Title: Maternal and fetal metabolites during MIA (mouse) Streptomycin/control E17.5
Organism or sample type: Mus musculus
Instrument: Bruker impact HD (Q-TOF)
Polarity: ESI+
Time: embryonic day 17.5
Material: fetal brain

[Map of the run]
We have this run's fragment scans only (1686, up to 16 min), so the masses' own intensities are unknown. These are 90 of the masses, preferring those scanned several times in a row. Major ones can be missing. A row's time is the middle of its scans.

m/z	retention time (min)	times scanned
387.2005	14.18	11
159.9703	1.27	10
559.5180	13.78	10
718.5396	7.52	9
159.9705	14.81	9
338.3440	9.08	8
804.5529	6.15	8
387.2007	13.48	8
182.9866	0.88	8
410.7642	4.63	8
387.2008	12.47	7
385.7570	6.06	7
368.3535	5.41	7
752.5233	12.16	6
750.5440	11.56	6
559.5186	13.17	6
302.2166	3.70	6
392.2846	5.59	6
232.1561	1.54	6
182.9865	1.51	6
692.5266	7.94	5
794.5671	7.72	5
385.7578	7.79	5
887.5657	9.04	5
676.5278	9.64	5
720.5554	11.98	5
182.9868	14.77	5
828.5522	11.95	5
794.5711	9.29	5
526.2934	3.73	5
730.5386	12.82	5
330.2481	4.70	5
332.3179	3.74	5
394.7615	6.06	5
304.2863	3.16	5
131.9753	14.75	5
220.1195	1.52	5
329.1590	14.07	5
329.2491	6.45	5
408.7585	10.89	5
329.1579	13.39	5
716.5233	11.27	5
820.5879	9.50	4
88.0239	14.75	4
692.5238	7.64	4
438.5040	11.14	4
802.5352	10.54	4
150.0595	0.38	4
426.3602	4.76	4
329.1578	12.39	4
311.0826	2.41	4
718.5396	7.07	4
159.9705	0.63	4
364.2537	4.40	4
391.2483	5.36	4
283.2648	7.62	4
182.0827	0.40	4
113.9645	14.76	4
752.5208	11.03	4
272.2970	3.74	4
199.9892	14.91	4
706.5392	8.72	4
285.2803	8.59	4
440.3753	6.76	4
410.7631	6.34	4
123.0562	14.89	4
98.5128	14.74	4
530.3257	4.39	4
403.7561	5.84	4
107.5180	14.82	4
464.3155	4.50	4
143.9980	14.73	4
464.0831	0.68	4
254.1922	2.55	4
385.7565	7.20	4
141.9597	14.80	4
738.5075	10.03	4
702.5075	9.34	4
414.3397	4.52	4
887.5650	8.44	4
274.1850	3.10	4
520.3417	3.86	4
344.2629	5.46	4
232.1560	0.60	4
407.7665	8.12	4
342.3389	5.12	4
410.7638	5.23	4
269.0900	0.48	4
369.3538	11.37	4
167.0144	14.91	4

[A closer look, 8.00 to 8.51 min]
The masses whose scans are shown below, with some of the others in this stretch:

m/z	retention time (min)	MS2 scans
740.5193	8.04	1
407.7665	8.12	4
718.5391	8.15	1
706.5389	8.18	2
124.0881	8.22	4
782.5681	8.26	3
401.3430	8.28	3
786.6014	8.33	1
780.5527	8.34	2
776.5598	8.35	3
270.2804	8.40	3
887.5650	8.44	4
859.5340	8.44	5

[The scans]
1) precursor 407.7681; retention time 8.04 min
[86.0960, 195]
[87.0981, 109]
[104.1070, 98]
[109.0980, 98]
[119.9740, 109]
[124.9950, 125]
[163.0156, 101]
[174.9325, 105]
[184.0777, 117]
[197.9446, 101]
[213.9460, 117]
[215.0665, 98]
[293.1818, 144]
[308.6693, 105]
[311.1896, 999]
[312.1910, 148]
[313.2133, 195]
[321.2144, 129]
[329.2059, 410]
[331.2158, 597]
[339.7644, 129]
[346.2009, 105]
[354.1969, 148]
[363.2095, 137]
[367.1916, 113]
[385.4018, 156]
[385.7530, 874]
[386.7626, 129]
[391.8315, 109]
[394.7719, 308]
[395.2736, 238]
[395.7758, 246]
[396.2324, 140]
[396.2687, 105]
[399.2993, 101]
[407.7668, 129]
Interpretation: Fragments with one fitting formula: 104.1070 C5H14NO+, 86.0960 C5H12N+. Possible markers: 86.0960 (leucine or isoleucine immonium). No formula scored well. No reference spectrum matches.

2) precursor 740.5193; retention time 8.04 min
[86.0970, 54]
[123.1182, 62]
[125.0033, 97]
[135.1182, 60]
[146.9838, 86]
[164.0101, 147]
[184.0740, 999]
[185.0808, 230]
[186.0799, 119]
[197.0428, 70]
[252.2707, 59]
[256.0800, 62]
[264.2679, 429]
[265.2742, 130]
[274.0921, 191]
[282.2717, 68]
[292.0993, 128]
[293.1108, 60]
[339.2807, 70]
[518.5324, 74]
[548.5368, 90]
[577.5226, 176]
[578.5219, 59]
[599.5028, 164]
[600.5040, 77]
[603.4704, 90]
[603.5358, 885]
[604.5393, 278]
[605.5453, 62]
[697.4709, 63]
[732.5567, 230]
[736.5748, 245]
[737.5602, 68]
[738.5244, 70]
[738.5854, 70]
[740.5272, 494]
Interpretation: Ion formula probably C41H75NO8P+.
Peak assignments: 578.5219 C36H68NO4+ (C5H7O4P lost); 577.5226 C37H69O4+ (C4H6NO4P lost); 518.5324 C35H68NO+; 256.0800 C18H10NO+; 252.2707 C17H34N+; 185.0808 C9H13O4+; 184.0740 C5H15NO4P+; 146.9838 C4H4O4P+; 135.1182 C10H15+; 123.1182 C9H15+; 86.0970 C5H12N+

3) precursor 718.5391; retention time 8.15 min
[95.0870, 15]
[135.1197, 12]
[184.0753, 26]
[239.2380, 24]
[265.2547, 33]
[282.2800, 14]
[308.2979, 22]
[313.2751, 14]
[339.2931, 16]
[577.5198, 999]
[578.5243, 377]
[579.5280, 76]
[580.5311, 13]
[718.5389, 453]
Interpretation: [M+H]+ of PE 34:1, C39H76NO8P (rule-based lipid annotation). Sum composition; the individual chains are not resolved.
Peak assignments: 718.5389 precursor; 577.5198 C37H69O4+ (C2H8NO4P lost)

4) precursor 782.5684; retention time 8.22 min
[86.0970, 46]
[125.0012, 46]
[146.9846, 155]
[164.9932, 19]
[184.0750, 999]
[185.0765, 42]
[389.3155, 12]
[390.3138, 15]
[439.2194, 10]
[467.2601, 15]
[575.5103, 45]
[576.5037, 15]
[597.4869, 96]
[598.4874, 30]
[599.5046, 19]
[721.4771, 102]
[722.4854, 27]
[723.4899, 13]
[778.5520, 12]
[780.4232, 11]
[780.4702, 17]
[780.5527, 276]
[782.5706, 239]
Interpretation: Ion formula probably C44H81NO8P+. Class: Glycerophospholipids.
Peak assignments: 782.5706 precursor; 575.5103 C37H67O4+; 184.0750 C5H15NO4P+; 146.9846 C4H4O4P+; 125.0012 C2H6O4P+; 86.0970 C5H12N+

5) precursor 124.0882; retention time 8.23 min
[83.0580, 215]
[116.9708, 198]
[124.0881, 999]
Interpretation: The ion is C6H10N3+. A better scan would help confirm this.

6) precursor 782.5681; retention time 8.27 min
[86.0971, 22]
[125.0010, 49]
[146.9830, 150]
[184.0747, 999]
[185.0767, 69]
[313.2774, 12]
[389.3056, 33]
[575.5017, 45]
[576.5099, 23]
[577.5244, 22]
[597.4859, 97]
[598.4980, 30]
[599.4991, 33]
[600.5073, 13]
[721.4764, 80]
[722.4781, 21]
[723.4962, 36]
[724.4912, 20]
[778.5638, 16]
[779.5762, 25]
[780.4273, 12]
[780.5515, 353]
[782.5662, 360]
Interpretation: Ion formula probably C44H81NO8P+.
Peak assignments: 782.5662 precursor; 597.4859 C32H70O7P+ (C12H11NO lost); 184.0747 C5H15NO4P+; 125.0010 C2H6O4P+

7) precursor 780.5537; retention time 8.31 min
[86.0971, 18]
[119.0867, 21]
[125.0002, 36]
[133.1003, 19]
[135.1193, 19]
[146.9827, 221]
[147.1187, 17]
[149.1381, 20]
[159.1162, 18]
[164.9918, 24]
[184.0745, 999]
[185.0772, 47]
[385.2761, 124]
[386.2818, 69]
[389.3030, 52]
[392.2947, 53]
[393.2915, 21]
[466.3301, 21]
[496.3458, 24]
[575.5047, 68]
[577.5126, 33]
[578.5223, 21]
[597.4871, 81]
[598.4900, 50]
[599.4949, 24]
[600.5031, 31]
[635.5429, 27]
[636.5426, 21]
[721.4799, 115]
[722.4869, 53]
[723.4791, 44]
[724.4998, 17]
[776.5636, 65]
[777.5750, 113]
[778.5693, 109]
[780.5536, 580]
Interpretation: Ion formula probably C42H80NNaO8P+.
Peak assignments: 780.5536 precursor; 721.4799 C39H71NaO8P+ (C3H9N lost); 146.9827 C2H5NaO4P+

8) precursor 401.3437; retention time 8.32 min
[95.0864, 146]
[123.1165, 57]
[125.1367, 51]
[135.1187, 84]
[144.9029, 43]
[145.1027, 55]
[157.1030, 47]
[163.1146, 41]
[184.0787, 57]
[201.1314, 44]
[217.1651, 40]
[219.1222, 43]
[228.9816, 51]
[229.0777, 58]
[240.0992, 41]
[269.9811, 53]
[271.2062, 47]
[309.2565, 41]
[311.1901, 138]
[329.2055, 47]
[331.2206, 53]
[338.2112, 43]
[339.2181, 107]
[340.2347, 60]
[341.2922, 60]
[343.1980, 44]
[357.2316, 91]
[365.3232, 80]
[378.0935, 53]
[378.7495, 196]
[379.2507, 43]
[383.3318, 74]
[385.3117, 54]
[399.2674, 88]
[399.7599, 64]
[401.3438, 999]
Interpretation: Ion formula probably C27H45O2+. A better scan would help confirm this.

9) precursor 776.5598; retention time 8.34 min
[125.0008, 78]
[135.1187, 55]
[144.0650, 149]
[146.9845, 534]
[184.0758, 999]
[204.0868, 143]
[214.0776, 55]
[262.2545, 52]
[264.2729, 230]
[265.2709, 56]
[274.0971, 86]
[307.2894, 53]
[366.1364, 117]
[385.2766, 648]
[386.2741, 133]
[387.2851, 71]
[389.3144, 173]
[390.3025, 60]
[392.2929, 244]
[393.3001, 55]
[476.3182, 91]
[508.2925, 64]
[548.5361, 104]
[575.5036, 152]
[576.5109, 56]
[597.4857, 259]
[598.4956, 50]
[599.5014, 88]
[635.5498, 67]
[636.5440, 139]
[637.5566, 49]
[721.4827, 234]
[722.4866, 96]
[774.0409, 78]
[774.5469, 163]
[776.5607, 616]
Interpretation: Ion formula probably C45H79NO7P+. A better scan would help confirm this.
Peak assignments: 776.5607 precursor; 635.5498 C43H71O3+ (C2H8NO4P lost); 598.4956 C35H69NO4P+ (C10H10O3 lost); 576.5109 C33H71NO4P+; 476.3182 C24H47NO6P+; 393.3001 C24H41O4+; 392.2929 C20H43NO4P+; 390.3025 C24H40NO3+; 386.2741 C24H36NO3+; 264.2729 C18H34N+; 262.2545 C18H32N+; 146.9845 C4H4O4P+; 135.1187 C10H15+; 125.0008 C2H6O4P+

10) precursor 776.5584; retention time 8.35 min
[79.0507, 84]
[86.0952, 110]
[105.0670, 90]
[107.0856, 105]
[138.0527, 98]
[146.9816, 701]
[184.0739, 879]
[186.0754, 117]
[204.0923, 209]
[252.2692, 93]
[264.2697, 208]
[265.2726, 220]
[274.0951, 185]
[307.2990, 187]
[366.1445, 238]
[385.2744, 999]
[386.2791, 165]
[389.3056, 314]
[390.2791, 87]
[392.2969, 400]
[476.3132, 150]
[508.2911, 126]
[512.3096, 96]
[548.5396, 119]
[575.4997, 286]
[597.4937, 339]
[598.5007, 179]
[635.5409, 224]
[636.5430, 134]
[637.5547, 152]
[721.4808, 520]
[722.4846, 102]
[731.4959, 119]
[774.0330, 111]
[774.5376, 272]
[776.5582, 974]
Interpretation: Ion formula probably C45H79NO7P+.
Peak assignments: 776.5582 precursor; 476.3132 C24H47NO6P+; 389.3056 C25H41O3+; 307.2990 C21H39O+; 264.2697 C18H34N+; 252.2692 C17H34N+; 184.0739 C5H15NO4P+; 107.0856 C8H11+

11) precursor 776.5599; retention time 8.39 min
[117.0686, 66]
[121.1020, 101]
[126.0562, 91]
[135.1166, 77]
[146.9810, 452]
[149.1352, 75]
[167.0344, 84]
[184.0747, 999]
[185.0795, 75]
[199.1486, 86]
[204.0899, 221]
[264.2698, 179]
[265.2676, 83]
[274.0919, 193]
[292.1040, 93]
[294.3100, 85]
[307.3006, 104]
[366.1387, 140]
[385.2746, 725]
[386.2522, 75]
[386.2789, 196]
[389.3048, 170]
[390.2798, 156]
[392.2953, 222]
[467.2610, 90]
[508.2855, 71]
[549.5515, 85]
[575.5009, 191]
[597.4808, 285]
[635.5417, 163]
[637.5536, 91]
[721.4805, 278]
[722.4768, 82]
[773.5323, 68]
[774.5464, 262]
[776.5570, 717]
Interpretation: Ion formula probably C45H79NO7P+.
Peak assignments: 776.5570 precursor; 508.2855 C27H43NO6P+; 467.2610 C25H40O6P+; 389.3048 C25H41O3+; 386.2522 C27H32NO+; 307.3006 C21H39O+; 264.2698 C18H34N+; 199.1486 C15H19+; 184.0747 C5H15NO4P+; 167.0344 C8H7O4+; 135.1166 C10H15+; 126.0562 C6H8NO2+; 121.1020 C9H13+

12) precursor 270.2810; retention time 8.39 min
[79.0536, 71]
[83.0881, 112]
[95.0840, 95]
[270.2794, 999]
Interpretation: Ion formula probably C17H36NO+. A better scan would help confirm this.

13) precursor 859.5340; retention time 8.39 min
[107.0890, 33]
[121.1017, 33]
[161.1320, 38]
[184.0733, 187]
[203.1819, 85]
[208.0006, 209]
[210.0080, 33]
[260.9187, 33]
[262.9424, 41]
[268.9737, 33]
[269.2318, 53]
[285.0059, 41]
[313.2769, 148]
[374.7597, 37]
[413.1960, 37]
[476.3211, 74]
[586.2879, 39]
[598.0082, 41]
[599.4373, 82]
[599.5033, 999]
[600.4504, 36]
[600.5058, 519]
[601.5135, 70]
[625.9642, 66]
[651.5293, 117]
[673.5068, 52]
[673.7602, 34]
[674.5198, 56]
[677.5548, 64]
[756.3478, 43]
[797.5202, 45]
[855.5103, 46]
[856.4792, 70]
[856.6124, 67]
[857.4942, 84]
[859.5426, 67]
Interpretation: Likely formula C45H79O13P ([M+H]+, ion C45H80O13P+).
Peak assignments: 859.5426 precursor; 313.2769 C19H37O3+; 203.1819 C15H23+

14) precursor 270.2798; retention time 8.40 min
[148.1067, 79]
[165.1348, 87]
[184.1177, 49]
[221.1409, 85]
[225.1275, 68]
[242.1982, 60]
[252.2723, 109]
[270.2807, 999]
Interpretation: Ion formula probably C17H36NO+.

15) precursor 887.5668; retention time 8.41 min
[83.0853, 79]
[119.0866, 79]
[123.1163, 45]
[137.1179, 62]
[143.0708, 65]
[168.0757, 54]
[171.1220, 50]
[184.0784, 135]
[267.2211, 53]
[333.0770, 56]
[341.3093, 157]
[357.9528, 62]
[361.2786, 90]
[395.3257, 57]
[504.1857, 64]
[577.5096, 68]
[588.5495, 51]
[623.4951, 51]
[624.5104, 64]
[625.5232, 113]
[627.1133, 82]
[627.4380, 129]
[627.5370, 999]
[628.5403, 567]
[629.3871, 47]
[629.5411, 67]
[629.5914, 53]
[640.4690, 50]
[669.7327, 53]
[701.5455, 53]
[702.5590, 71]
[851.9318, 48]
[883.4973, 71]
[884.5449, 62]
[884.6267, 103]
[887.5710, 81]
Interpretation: Probably PI 38:4, C47H83O13P, as [M+H]+.
Peak assignments: 887.5710 precursor; 701.5455 C43H73O7+ (C4H11O6P lost); 629.5914 C42H77O3+; 629.3871 C33H58O9P+; 623.4951 C37H67O7+; 361.2786 C23H37O3+; 341.3093 C21H41O3+; 143.0708 C7H11O3+; 123.1163 C9H15+; 119.0866 C9H11+; 83.0853 C6H11+

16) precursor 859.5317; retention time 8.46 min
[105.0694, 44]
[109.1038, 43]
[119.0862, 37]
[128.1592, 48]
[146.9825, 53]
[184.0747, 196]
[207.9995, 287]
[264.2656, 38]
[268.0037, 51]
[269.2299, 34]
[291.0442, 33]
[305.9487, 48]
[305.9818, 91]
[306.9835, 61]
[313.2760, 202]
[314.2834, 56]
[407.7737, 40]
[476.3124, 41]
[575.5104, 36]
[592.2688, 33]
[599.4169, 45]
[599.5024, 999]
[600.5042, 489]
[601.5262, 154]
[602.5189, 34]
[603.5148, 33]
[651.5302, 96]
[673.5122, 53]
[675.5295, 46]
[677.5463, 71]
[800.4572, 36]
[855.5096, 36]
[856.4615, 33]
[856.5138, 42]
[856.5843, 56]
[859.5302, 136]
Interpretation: Likely formula C45H79O13P ([M+H]+, ion C45H80O13P+). Class: Glycerophospholipids.
Peak assignments: 859.5302 precursor; 677.5463 C41H73O7+ (C4H7O6P lost); 675.5295 C41H71O7+ (C4H9O6P lost); 601.5262 C39H69O4+; 313.2760 C19H37O3+; 105.0694 C8H9+

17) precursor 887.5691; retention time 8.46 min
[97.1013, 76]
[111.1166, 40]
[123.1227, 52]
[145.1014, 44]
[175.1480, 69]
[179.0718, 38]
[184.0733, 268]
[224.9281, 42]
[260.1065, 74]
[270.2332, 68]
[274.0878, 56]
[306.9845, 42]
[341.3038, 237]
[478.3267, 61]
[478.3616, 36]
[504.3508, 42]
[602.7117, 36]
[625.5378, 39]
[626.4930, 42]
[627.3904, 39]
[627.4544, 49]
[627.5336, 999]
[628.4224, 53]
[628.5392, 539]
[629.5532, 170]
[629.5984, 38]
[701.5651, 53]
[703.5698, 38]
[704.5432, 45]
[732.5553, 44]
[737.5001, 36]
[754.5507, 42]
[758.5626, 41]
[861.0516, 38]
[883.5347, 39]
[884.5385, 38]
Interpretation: Probably PI 38:4, C47H83O13P, as [M+H]+.
Peak assignments: 629.5532 C41H73O4+; 627.4544 C35H63O9+; 306.9845 C9H8O10P+; 175.1480 C13H19+; 145.1014 C11H13+; 111.1166 C8H15+; 97.1013 C7H13+

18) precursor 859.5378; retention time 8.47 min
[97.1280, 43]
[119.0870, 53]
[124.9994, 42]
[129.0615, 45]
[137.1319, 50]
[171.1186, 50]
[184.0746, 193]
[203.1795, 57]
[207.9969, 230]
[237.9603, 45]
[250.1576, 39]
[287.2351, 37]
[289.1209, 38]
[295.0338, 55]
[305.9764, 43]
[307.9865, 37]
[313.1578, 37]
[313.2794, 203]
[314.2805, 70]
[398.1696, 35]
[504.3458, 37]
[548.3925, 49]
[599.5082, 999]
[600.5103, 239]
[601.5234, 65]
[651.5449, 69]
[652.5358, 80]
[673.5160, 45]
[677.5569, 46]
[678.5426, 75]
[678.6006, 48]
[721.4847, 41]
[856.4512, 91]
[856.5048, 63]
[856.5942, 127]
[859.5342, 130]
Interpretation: Probably PI 36:4, C45H79O13P, as [M+H]+.
Peak assignments: 859.5342 precursor; 673.5160 C38H74O7P+ (C7H6O6 lost); 601.5234 C39H69O4+; 599.5082 C39H67O4+; 203.1795 C15H23+; 171.1186 C13H15+; 124.9994 C2H6O4P+; 119.0870 C9H11+

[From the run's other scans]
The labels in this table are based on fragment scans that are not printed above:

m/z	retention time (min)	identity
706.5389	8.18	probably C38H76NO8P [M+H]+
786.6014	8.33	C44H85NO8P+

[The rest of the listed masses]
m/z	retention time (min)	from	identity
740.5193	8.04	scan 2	tentatively C41H75NO8P+
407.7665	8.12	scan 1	no label
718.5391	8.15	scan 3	PE 34:1, C39H76NO8P [M+H]+
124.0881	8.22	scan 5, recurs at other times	probably C6H10N3+ (perhaps background, or a peak's tail)
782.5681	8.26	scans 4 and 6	tentatively C44H81NO8P+
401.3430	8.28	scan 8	tentatively C27H45O2+
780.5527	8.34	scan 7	tentatively C42H80NNaO8P+
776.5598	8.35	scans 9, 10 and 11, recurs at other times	tentatively C45H79NO7P+ (perhaps background, or a peak's tail)
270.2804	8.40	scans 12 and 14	tentatively C17H36NO+
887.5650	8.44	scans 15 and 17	likely PI 38:4, C47H83O13P [M+H]+
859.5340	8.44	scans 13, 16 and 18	likely PI 36:4, C45H79O13P [M+H]+